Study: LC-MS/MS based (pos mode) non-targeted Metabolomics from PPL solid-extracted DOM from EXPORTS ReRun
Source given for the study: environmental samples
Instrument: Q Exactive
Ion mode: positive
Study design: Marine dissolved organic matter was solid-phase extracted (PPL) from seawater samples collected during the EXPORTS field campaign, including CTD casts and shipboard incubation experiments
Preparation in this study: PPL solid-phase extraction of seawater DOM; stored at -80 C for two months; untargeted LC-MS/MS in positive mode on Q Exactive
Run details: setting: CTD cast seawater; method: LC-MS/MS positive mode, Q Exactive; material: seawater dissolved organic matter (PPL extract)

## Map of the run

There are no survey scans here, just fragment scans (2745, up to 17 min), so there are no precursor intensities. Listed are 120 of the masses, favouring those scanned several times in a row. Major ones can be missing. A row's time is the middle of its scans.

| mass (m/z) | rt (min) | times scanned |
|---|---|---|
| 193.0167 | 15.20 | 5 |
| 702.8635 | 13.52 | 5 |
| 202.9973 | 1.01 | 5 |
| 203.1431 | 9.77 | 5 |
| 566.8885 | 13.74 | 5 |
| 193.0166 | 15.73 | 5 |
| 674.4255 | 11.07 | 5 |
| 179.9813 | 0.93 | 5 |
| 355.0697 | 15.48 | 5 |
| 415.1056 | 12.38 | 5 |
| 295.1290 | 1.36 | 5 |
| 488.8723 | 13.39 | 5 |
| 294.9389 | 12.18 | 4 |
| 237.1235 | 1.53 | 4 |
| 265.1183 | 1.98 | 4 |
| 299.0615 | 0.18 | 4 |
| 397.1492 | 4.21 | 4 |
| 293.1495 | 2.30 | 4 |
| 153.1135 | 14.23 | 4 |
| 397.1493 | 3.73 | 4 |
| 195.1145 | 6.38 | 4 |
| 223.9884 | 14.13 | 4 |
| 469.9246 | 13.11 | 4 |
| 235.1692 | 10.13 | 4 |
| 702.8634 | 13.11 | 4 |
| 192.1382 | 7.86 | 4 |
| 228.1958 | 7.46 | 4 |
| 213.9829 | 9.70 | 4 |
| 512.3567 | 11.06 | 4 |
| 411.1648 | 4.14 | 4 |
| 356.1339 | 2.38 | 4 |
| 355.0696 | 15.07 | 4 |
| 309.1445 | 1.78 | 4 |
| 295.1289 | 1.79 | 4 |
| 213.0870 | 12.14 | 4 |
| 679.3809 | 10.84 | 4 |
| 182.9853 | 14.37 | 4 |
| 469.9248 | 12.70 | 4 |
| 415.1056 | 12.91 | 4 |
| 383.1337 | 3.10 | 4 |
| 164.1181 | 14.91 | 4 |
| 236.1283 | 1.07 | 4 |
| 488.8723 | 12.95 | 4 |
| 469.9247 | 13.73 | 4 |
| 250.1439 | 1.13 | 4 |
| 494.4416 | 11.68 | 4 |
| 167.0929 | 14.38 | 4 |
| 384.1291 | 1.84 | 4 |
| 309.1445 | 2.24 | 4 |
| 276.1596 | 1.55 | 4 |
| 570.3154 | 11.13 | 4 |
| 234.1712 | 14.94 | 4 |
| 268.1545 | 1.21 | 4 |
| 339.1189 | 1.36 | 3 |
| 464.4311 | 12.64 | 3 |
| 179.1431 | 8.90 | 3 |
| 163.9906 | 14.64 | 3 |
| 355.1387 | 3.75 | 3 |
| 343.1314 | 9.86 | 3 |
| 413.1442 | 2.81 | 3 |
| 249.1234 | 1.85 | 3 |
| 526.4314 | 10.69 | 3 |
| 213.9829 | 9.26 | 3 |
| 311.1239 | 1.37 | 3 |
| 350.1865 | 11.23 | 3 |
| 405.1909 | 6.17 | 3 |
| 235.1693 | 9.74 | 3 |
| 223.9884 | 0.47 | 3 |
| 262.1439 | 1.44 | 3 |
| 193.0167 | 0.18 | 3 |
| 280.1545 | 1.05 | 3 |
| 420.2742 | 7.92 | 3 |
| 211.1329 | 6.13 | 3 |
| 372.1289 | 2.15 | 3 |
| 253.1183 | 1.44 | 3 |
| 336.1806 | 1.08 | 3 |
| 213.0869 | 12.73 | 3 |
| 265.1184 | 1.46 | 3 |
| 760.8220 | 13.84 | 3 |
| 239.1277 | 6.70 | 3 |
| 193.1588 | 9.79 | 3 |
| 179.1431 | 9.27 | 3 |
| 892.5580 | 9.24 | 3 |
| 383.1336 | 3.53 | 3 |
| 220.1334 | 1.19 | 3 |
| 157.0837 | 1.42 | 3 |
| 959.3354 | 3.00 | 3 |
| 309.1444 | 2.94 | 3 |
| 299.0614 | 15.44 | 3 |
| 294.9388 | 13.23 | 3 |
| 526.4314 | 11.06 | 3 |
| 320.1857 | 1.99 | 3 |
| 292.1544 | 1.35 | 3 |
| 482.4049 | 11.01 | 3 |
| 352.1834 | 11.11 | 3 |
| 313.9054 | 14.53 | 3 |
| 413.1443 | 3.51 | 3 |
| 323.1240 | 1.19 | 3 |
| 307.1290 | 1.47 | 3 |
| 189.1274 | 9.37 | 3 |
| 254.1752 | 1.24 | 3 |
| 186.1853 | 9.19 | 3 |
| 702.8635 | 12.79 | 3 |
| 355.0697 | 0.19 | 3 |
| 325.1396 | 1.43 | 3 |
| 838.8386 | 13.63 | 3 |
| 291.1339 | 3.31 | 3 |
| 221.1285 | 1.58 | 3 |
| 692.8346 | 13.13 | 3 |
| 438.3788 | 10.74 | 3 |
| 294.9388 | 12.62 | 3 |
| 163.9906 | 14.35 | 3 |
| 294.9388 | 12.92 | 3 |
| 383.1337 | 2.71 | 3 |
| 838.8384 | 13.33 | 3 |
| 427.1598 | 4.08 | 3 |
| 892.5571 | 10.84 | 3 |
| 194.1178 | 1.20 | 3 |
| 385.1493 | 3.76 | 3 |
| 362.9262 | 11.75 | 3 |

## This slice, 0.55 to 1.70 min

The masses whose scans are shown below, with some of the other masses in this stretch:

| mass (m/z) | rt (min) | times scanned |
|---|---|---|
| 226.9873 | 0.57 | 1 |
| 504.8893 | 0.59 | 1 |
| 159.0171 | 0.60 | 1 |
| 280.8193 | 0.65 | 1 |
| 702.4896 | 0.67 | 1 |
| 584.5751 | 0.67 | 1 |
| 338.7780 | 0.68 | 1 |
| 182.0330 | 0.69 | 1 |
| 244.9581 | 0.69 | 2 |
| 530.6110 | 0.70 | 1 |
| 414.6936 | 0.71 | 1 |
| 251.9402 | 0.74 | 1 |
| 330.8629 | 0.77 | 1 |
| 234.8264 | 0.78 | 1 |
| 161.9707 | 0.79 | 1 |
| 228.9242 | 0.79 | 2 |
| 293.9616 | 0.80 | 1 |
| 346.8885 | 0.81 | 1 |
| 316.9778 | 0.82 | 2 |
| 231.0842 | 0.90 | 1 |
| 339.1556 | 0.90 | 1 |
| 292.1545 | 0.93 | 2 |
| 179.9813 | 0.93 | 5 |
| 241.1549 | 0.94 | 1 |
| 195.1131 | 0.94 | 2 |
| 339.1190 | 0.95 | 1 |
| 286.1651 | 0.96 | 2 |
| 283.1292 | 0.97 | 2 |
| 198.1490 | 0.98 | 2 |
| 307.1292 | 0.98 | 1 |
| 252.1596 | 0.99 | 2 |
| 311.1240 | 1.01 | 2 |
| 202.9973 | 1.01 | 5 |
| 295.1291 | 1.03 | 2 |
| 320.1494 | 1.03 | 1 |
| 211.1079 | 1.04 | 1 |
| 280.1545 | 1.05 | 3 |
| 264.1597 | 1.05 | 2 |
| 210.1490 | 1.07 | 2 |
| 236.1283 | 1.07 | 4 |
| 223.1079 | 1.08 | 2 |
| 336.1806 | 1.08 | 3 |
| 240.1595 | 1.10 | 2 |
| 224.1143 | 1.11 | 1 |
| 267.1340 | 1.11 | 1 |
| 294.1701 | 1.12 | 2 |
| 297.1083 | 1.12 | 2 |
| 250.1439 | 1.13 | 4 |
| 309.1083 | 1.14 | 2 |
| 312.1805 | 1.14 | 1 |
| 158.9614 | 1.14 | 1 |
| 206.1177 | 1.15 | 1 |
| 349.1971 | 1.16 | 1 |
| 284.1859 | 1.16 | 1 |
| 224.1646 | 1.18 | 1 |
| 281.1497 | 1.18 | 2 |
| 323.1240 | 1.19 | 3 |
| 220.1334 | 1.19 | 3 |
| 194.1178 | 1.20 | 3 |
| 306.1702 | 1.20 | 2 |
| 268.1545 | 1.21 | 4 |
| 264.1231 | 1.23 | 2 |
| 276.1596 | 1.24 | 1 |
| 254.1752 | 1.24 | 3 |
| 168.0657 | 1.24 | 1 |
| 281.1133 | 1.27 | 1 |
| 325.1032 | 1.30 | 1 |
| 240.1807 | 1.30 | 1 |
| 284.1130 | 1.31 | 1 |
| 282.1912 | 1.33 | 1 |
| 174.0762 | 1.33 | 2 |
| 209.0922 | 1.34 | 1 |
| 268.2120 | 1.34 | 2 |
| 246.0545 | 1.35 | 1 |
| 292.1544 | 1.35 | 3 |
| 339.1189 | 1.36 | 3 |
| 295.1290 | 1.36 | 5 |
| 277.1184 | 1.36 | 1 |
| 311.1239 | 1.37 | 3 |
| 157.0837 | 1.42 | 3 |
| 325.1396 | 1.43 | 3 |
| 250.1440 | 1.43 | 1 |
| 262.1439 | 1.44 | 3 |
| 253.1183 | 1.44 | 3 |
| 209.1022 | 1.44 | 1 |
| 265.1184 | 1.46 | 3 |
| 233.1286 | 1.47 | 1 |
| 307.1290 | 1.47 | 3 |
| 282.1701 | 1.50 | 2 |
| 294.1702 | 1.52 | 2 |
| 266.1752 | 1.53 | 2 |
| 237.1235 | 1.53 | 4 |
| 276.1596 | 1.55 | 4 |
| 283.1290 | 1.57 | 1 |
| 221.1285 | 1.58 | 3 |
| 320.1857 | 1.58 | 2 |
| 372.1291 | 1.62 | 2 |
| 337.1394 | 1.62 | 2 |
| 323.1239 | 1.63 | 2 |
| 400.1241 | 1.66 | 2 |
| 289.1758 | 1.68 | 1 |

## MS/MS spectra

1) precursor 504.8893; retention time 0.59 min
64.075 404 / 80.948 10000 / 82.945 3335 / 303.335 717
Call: Reads as inorganic or metal-containing ion. Confidence 0.65.

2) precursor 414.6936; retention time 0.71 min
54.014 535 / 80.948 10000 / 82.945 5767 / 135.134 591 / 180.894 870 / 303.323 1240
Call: Reads as inorganic or metal-containing ion. Confidence 0.80.

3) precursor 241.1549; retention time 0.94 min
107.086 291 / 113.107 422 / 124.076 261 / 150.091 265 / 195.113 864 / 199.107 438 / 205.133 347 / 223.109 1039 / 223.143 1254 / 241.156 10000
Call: Tentative composition C12H21N2O3+. Another ion of the same compound would help confirm this. Confidence 0.66.
Annotated peaks: 107.086 C8H11+ (C4H10N2O3 lost) | 113.107 C6H13N2+ (C6H8O3 lost) | 124.076 C7H10NO+ (C5H11NO2 lost) | 150.091 C9H12NO+ (C3H9NO2 lost) | 195.113 C10H15N2O2+ (C2H6O lost) | 205.133 C12H17N2O+ (2 H2O lost) | 241.156 C12H21N2O3+ (precursor)

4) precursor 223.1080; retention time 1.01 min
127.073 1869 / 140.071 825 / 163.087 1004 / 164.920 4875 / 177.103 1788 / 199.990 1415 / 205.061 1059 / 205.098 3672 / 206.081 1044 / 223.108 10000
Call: Tentative composition C11H15N2O3+.

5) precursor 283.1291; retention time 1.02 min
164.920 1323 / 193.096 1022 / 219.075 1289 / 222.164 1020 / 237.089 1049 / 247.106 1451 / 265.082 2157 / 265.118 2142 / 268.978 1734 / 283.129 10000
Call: Tentative composition C13H19N2O5+. A better scan would help confirm this.

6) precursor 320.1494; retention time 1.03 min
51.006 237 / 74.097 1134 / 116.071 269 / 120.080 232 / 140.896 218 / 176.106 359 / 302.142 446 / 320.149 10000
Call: Tentative composition C17H22NO5+. A better scan would help confirm this.

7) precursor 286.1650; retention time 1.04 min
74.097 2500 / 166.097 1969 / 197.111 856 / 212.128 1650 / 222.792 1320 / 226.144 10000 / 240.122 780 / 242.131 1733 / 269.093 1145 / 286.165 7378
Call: Likely formula C14H23NO5 ([M+H]+, ion C14H24NO5+). A better scan would help confirm this. Confidence 0.73.
Annotated peaks: 74.097 C4H12N+ | 212.128 C11H18NO3+ (C3H6O2 lost) | 226.144 C12H20NO3+ (C2H4O2 lost) | 286.165 C14H24NO5+ (precursor)
Ranked candidates for C14H23NO5 [M+H]+: CCOC(=O)C1CC2CC(O)CCC2CN1C(=O)OC, p=0.10 | something else, p=0.90

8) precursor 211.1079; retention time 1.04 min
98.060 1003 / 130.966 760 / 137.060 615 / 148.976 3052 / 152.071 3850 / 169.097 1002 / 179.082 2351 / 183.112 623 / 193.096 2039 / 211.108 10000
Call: The ion is C10H15N2O3+. A better scan would help confirm this. Confidence 0.96.
Annotated peaks: 98.060 C5H8NO+ (C5H7NO2 lost) | 137.060 C8H9O2+ (C2H6N2O lost) | 152.071 C8H10NO2+ (C2H5NO lost) | 169.097 C8H13N2O2+ (C2H2O lost) | 179.082 C9H11N2O2+ (CH4O lost) | 183.112 C9H15N2O2+ (CO lost) | 211.108 C10H15N2O3+ (precursor)

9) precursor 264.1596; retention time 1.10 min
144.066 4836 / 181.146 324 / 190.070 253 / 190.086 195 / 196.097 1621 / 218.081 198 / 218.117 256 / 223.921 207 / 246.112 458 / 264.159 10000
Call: Likely formula C15H21NO3 ([M+H]+, ion C15H22NO3+). Confidence 0.73.
Annotated peaks: 144.066 C6H10NO3+ (C9H12 lost) | 190.086 C11H12NO2+ (C4H10O lost) | 196.097 C10H14NO3+ (C5H8 lost) | 264.159 C15H22NO3+ (precursor)

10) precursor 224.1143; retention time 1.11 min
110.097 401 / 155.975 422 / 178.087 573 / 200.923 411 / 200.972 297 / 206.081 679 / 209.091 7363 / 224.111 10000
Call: Unassigned.

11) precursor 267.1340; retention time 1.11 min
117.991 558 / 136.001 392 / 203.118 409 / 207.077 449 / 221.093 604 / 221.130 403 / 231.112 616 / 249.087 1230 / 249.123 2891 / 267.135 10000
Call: Likely formula C13H18N2O4 ([M+H]+, ion C13H19N2O4+). Confidence 0.81.
Annotated peaks: 203.118 C12H15N2O+ (CH2O2 + H2O lost) | 207.077 C10H11N2O3+ (C3H8O lost) | 221.093 C11H13N2O3+ (C2H6O lost) | 249.123 C13H17N2O3+ (H2O lost) | 267.135 C13H19N2O4+ (precursor)
Ranked candidates for C13H18N2O4 [M+H]+: COc1cc(OC)nc(C2CCCCC2C(=O)O)n1, p=0.14 | something else, p=0.86

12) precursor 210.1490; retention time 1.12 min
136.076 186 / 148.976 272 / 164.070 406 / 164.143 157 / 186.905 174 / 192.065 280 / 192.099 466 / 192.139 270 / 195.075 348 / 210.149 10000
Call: Tentative composition C12H20NO2+.

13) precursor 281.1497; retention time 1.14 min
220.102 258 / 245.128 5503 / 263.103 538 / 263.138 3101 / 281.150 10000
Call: The ion is C14H21N2O4+. A better scan would help confirm this. Confidence 0.98.
Annotated peaks: 245.128 C14H17N2O2+ (2 H2O lost) | 281.150 C14H21N2O4+ (precursor)

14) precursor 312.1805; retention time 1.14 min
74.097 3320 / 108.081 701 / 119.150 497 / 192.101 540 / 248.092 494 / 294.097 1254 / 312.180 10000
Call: Tentative composition C16H26NO5+. Confidence 0.51.
Annotated peaks: 74.097 C4H12N+ | 108.081 C7H10N+ | 192.101 C11H14NO2+ (C5H12O3 lost) | 312.180 C16H26NO5+ (precursor)
Ranked candidates for C16H25NO5 [M+H]+: CCCC(=O)C1C(=O)C(C(=O)OC)C(C)(C)CC1=NOCC, p=0.13 | something else, p=0.87

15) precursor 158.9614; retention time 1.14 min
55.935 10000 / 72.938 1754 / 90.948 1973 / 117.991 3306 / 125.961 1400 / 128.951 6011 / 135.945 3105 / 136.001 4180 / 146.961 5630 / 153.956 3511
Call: Reads as salt cluster ion. Confidence 0.80.

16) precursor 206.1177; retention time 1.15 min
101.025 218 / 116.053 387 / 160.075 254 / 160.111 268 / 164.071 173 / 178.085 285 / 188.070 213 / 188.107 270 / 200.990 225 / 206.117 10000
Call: Tentative composition C12H16NO2+.

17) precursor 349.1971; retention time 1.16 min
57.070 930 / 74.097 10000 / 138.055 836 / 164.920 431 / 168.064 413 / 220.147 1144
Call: Low-mass fragments fit 74.097 C4H12N+, 57.070 C4H9+. Candidate ion formulas, none certain: C15H29N2O7+ 0.31.

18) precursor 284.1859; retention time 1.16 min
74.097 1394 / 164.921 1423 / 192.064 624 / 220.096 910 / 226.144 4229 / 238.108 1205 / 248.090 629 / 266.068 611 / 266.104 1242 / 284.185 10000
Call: The ion is C15H26NO4+.

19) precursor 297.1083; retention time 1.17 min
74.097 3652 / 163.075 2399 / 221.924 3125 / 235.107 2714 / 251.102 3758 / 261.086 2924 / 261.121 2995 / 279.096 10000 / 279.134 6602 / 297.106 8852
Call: The ion is C13H17N2O6+. A better scan would help confirm this.

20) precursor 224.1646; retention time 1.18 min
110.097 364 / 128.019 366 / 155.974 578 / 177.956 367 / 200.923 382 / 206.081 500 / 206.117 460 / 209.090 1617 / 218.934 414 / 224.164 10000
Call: Tentative composition C13H22NO2+. A better scan would help confirm this.

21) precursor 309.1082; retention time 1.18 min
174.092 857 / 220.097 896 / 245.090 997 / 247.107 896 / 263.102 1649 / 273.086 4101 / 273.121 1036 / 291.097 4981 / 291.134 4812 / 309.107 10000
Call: Unknown.

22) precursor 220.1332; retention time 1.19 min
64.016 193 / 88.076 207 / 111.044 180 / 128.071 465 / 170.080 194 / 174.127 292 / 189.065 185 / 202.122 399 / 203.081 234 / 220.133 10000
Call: Likely formula C13H17NO2 ([M+H]+, ion C13H18NO2+).

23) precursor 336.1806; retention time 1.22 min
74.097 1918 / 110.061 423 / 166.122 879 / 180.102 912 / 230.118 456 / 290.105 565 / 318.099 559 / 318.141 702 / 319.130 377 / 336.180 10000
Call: Tentative composition C18H26NO5+. A better scan would help confirm this. Confidence 0.73.
Annotated peaks: 74.097 C4H12N+ | 110.061 C6H8NO+ | 180.102 C10H14NO2+ (C8H12O3 lost) | 230.118 C14H16NO2+ (C4H10O3 lost) | 336.180 C18H26NO5+ (precursor)

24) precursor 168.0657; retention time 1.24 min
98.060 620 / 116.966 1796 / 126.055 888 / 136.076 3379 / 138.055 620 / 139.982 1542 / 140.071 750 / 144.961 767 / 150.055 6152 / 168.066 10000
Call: Likely formula C8H9NO3 ([M+H]+, ion C8H10NO3+). Confidence 0.89.
Annotated peaks: 98.060 C5H8NO+ (C3H2O2 lost) | 126.055 C6H8NO2+ (C2H2O lost) | 138.055 C7H8NO2+ (CH2O lost) | 140.071 C7H10NO2+ (CO lost) | 150.055 C8H8NO2+ (H2O lost) | 168.066 C8H10NO3+ (precursor)

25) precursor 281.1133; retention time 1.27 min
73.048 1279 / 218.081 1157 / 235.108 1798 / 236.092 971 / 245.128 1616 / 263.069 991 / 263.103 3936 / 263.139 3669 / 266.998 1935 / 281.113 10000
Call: Likely formula C13H16N2O5 ([M+H]+, ion C13H17N2O5+).

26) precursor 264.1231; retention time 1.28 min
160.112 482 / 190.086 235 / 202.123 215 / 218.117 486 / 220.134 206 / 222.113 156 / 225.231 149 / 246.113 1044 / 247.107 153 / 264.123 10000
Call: Likely formula C14H17NO4 ([M+H]+, ion C14H18NO4+). Confidence 0.71.
Annotated peaks: 160.112 C11H14N+ (C3H4O4 lost) | 190.086 C11H12NO2+ (C3H6O2 lost) | 202.123 C13H16NO+ (CH2O3 lost) | 220.134 C13H18NO2+ (CO2 lost) | 222.113 C12H16NO3+ (C2H2O lost) | 246.113 C14H16NO3+ (H2O lost) | 264.123 C14H18NO4+ (precursor)

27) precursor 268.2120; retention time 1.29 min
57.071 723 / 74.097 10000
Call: Tentative composition C12H30NO5+. Confidence 0.58.
Annotated peaks: 57.071 C4H9+

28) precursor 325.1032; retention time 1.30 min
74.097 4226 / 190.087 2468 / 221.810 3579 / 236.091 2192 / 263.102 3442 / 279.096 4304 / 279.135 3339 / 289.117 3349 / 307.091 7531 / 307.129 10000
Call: Low-mass fragments fit 74.097 C4H12N+.

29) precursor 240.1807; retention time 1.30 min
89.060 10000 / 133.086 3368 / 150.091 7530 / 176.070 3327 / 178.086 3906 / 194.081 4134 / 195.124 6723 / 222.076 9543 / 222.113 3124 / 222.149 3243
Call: Tentative composition C10H26NO5+.

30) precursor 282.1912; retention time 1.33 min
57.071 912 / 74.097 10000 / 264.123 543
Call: Tentative composition C12H28NO6+. The call may need more than this one scan. Confidence 0.75.
Annotated peaks: 57.071 C4H9+

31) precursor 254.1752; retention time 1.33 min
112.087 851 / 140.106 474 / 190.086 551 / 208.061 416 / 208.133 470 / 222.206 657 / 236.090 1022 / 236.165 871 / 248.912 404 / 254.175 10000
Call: Tentative composition C14H24NO3+.

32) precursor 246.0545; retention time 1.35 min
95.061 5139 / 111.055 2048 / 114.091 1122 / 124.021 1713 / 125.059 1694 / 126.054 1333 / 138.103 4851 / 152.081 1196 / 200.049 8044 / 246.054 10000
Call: Tentative composition C8H12N3O4S+. Confidence 0.89.
Annotated peaks: 95.061 C5H7N2+ (C3H5NO4S lost) | 111.055 C5H7N2O+ (C3H5NO3S lost) | 114.091 C6H12NO+ (C2N2O3S lost) | 124.021 C6H6NS+ (C2H6N2O4 lost) | 125.059 C7H9O2+ (CH3N3O2S lost) | 126.054 C6H8NO2+ (C2H4N2O2S lost) | 138.103 C7H12N3+ (CO4S lost) | 200.049 C7H10N3O2S+ (CH2O2 lost) | 246.054 C8H12N3O4S+ (precursor)

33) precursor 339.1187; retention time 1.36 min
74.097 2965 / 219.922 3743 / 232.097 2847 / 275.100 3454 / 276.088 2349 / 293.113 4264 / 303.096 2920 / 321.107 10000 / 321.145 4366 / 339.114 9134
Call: The ion is C15H19N2O7+. Confidence 0.92.
Annotated peaks: 74.097 C4H12N+ | 232.097 C13H14NO3+ (C2H5NO4 lost) | 275.100 C11H17NO7+• | 276.088 C14H14NO5+ (CH5NO2 lost) | 293.113 C14H17N2O5+ (CH2O2 lost)

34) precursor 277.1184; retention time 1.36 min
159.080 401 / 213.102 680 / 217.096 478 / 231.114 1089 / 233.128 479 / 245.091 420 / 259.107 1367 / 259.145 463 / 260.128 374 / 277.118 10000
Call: The ion is C14H17N2O4+. A better scan would help confirm this.

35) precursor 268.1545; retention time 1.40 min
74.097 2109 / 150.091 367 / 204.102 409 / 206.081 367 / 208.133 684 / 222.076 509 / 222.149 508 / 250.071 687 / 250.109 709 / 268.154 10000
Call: Tentative composition C14H22NO4+. Confidence 0.83.
Annotated peaks: 74.097 C4H12N+ (C10H10O4 lost) | 150.091 C9H12NO+ (C5H10O3 lost) | 204.102 C12H14NO2+ | 206.081 C11H12NO3+ | 208.133 C12H18NO2+ (C2H4O2 lost) | 222.149 C13H20NO2+ (CH2O2 lost) | 268.154 C14H22NO4+ (precursor)

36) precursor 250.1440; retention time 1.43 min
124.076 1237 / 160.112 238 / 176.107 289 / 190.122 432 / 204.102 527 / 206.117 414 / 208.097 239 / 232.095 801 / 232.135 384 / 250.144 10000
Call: The ion is C14H20NO3+.

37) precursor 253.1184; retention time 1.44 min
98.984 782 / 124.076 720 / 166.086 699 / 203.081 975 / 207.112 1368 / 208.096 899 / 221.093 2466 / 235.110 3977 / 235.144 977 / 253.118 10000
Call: The ion is C12H17N2O4+. A better scan would help confirm this.

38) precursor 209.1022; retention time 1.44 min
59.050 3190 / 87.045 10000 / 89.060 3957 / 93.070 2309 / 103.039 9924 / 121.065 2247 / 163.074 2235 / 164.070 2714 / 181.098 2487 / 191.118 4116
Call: Low-mass fragments fit 103.039 C4H7O3+, 89.060 C4H9O2+, 87.045 C4H7O2+, 59.050 C3H7O+. Possible markers: 89.060 (polyethylene glycol unit).

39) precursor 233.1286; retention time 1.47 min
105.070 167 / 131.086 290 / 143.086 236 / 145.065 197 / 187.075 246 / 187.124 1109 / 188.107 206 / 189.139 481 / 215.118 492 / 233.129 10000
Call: Likely formula C13H16N2O2 ([M+H]+, ion C13H17N2O2+). Confidence 0.72.
Annotated peaks: 105.070 C8H9+ (C5H8N2O2 lost) | 131.086 C10H11+ (C3H6N2O2 lost) | 143.086 C11H11+ (C2H6N2O2 lost) | 145.065 C10H9O+ (C3H8N2O lost) | 187.124 C12H15N2+ (CH2O2 lost) | 188.107 C12H14NO+ (CH3NO lost) | 189.139 C12H17N2+ (CO2 lost) | 215.118 C13H15N2O+ (H2O lost) | 233.129 C13H17N2O2+ (precursor)

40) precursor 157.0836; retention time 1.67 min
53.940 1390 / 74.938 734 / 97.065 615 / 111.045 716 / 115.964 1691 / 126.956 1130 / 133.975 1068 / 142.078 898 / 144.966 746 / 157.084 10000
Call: Low-mass fragments fit 111.045 C6H7O2+.

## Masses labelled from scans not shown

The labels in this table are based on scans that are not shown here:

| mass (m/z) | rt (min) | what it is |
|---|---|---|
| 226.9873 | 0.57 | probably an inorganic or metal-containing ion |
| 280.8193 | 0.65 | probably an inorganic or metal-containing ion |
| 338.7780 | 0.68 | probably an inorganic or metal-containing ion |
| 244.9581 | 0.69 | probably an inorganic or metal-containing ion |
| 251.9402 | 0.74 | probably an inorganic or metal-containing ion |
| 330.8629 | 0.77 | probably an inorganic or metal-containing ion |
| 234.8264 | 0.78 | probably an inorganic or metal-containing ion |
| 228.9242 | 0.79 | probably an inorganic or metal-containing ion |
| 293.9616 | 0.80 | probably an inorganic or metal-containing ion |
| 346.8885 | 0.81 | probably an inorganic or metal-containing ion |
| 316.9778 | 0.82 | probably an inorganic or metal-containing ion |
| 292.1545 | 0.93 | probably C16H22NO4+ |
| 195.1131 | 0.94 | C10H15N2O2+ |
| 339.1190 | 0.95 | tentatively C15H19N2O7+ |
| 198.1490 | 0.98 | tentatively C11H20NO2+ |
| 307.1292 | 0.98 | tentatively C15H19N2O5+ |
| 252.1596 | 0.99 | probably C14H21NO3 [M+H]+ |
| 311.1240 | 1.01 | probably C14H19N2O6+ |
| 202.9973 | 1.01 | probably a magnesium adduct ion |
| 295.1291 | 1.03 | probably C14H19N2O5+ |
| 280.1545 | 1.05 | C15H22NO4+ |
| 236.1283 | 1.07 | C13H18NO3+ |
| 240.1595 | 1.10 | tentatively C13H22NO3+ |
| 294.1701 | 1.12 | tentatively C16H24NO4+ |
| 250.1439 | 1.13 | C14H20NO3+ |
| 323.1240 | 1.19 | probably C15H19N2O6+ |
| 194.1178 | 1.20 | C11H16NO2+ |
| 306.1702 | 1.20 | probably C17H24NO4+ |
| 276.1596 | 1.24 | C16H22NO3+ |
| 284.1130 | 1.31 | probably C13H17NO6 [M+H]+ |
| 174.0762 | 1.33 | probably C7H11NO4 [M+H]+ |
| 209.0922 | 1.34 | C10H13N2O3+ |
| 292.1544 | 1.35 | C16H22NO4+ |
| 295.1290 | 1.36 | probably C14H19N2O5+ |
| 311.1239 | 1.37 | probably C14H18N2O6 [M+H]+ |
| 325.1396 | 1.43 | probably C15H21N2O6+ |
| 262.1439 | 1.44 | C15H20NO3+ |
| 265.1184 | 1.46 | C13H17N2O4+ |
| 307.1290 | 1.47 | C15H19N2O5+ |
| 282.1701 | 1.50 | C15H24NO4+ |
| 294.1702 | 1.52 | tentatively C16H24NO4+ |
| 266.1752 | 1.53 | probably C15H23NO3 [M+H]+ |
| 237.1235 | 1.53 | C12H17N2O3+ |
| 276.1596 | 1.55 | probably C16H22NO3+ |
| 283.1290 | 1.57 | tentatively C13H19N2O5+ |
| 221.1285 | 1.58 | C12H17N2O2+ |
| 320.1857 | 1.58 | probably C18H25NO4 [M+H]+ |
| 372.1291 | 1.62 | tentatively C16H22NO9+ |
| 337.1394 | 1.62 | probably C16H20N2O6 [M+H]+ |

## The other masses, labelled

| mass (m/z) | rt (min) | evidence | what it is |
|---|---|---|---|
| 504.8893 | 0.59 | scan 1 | probably an inorganic or metal-containing ion |
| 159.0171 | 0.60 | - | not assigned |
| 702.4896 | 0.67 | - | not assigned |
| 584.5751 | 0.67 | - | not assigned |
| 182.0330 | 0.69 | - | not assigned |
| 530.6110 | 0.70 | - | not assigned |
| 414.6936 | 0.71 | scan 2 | probably an inorganic or metal-containing ion |
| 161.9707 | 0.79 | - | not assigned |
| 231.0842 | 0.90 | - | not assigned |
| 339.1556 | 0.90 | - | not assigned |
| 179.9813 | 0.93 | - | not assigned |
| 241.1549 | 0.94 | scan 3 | tentatively C12H21N2O3+ |
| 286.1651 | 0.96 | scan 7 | probably C14H23NO5 [M+H]+ |
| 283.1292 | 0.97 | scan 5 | tentatively C13H19N2O5+ |
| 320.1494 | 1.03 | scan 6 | tentatively C17H22NO5+ |
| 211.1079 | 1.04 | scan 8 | probably C10H15N2O3+ |
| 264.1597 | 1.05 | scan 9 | probably C15H21NO3 [M+H]+ |
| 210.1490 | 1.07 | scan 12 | tentatively C12H20NO2+ |
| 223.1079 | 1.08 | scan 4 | tentatively C11H15N2O3+ |
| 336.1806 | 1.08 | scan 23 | tentatively C18H26NO5+ |
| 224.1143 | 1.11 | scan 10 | not assigned |
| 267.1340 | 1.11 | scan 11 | probably C13H18N2O4 [M+H]+ |
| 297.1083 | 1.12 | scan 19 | probably C13H17N2O6+ |
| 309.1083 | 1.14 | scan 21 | not assigned |
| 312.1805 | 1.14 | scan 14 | tentatively C16H26NO5+ |
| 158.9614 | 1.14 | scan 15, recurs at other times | probably a salt cluster ion (perhaps background, or a peak's tail) |
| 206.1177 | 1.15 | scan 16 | tentatively C12H16NO2+ |
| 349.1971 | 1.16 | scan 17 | not assigned |
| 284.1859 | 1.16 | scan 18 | probably C15H26NO4+ |
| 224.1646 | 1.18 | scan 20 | tentatively C13H22NO2+ |
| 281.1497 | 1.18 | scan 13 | probably C14H21N2O4+ |
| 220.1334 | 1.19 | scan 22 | probably C13H17NO2 [M+H]+ |
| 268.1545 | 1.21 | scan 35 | tentatively C14H22NO4+ |
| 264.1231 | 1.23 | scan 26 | probably C14H17NO4 [M+H]+ |
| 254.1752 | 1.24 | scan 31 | tentatively C14H24NO3+ |
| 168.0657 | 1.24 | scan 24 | probably C8H9NO3 [M+H]+ |
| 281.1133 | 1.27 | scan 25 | probably C13H16N2O5 [M+H]+ |
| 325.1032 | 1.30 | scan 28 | not assigned |
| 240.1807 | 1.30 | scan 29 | tentatively C10H26NO5+, in a PEG-type series, so probably a contaminant |
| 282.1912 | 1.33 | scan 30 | tentatively C12H28NO6+ |
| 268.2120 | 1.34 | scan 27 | tentatively C12H30NO5+ |
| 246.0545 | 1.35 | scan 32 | tentatively C8H12N3O4S+ |
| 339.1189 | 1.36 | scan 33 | C15H19N2O7+ |
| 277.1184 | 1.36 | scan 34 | probably C14H17N2O4+ |
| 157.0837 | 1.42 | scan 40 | not assigned |
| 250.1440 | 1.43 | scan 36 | probably C14H20NO3+ |
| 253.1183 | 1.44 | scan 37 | probably C12H17N2O4+ |
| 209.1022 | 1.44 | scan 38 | not assigned |
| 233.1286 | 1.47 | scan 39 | probably C13H16N2O2 [M+H]+ |
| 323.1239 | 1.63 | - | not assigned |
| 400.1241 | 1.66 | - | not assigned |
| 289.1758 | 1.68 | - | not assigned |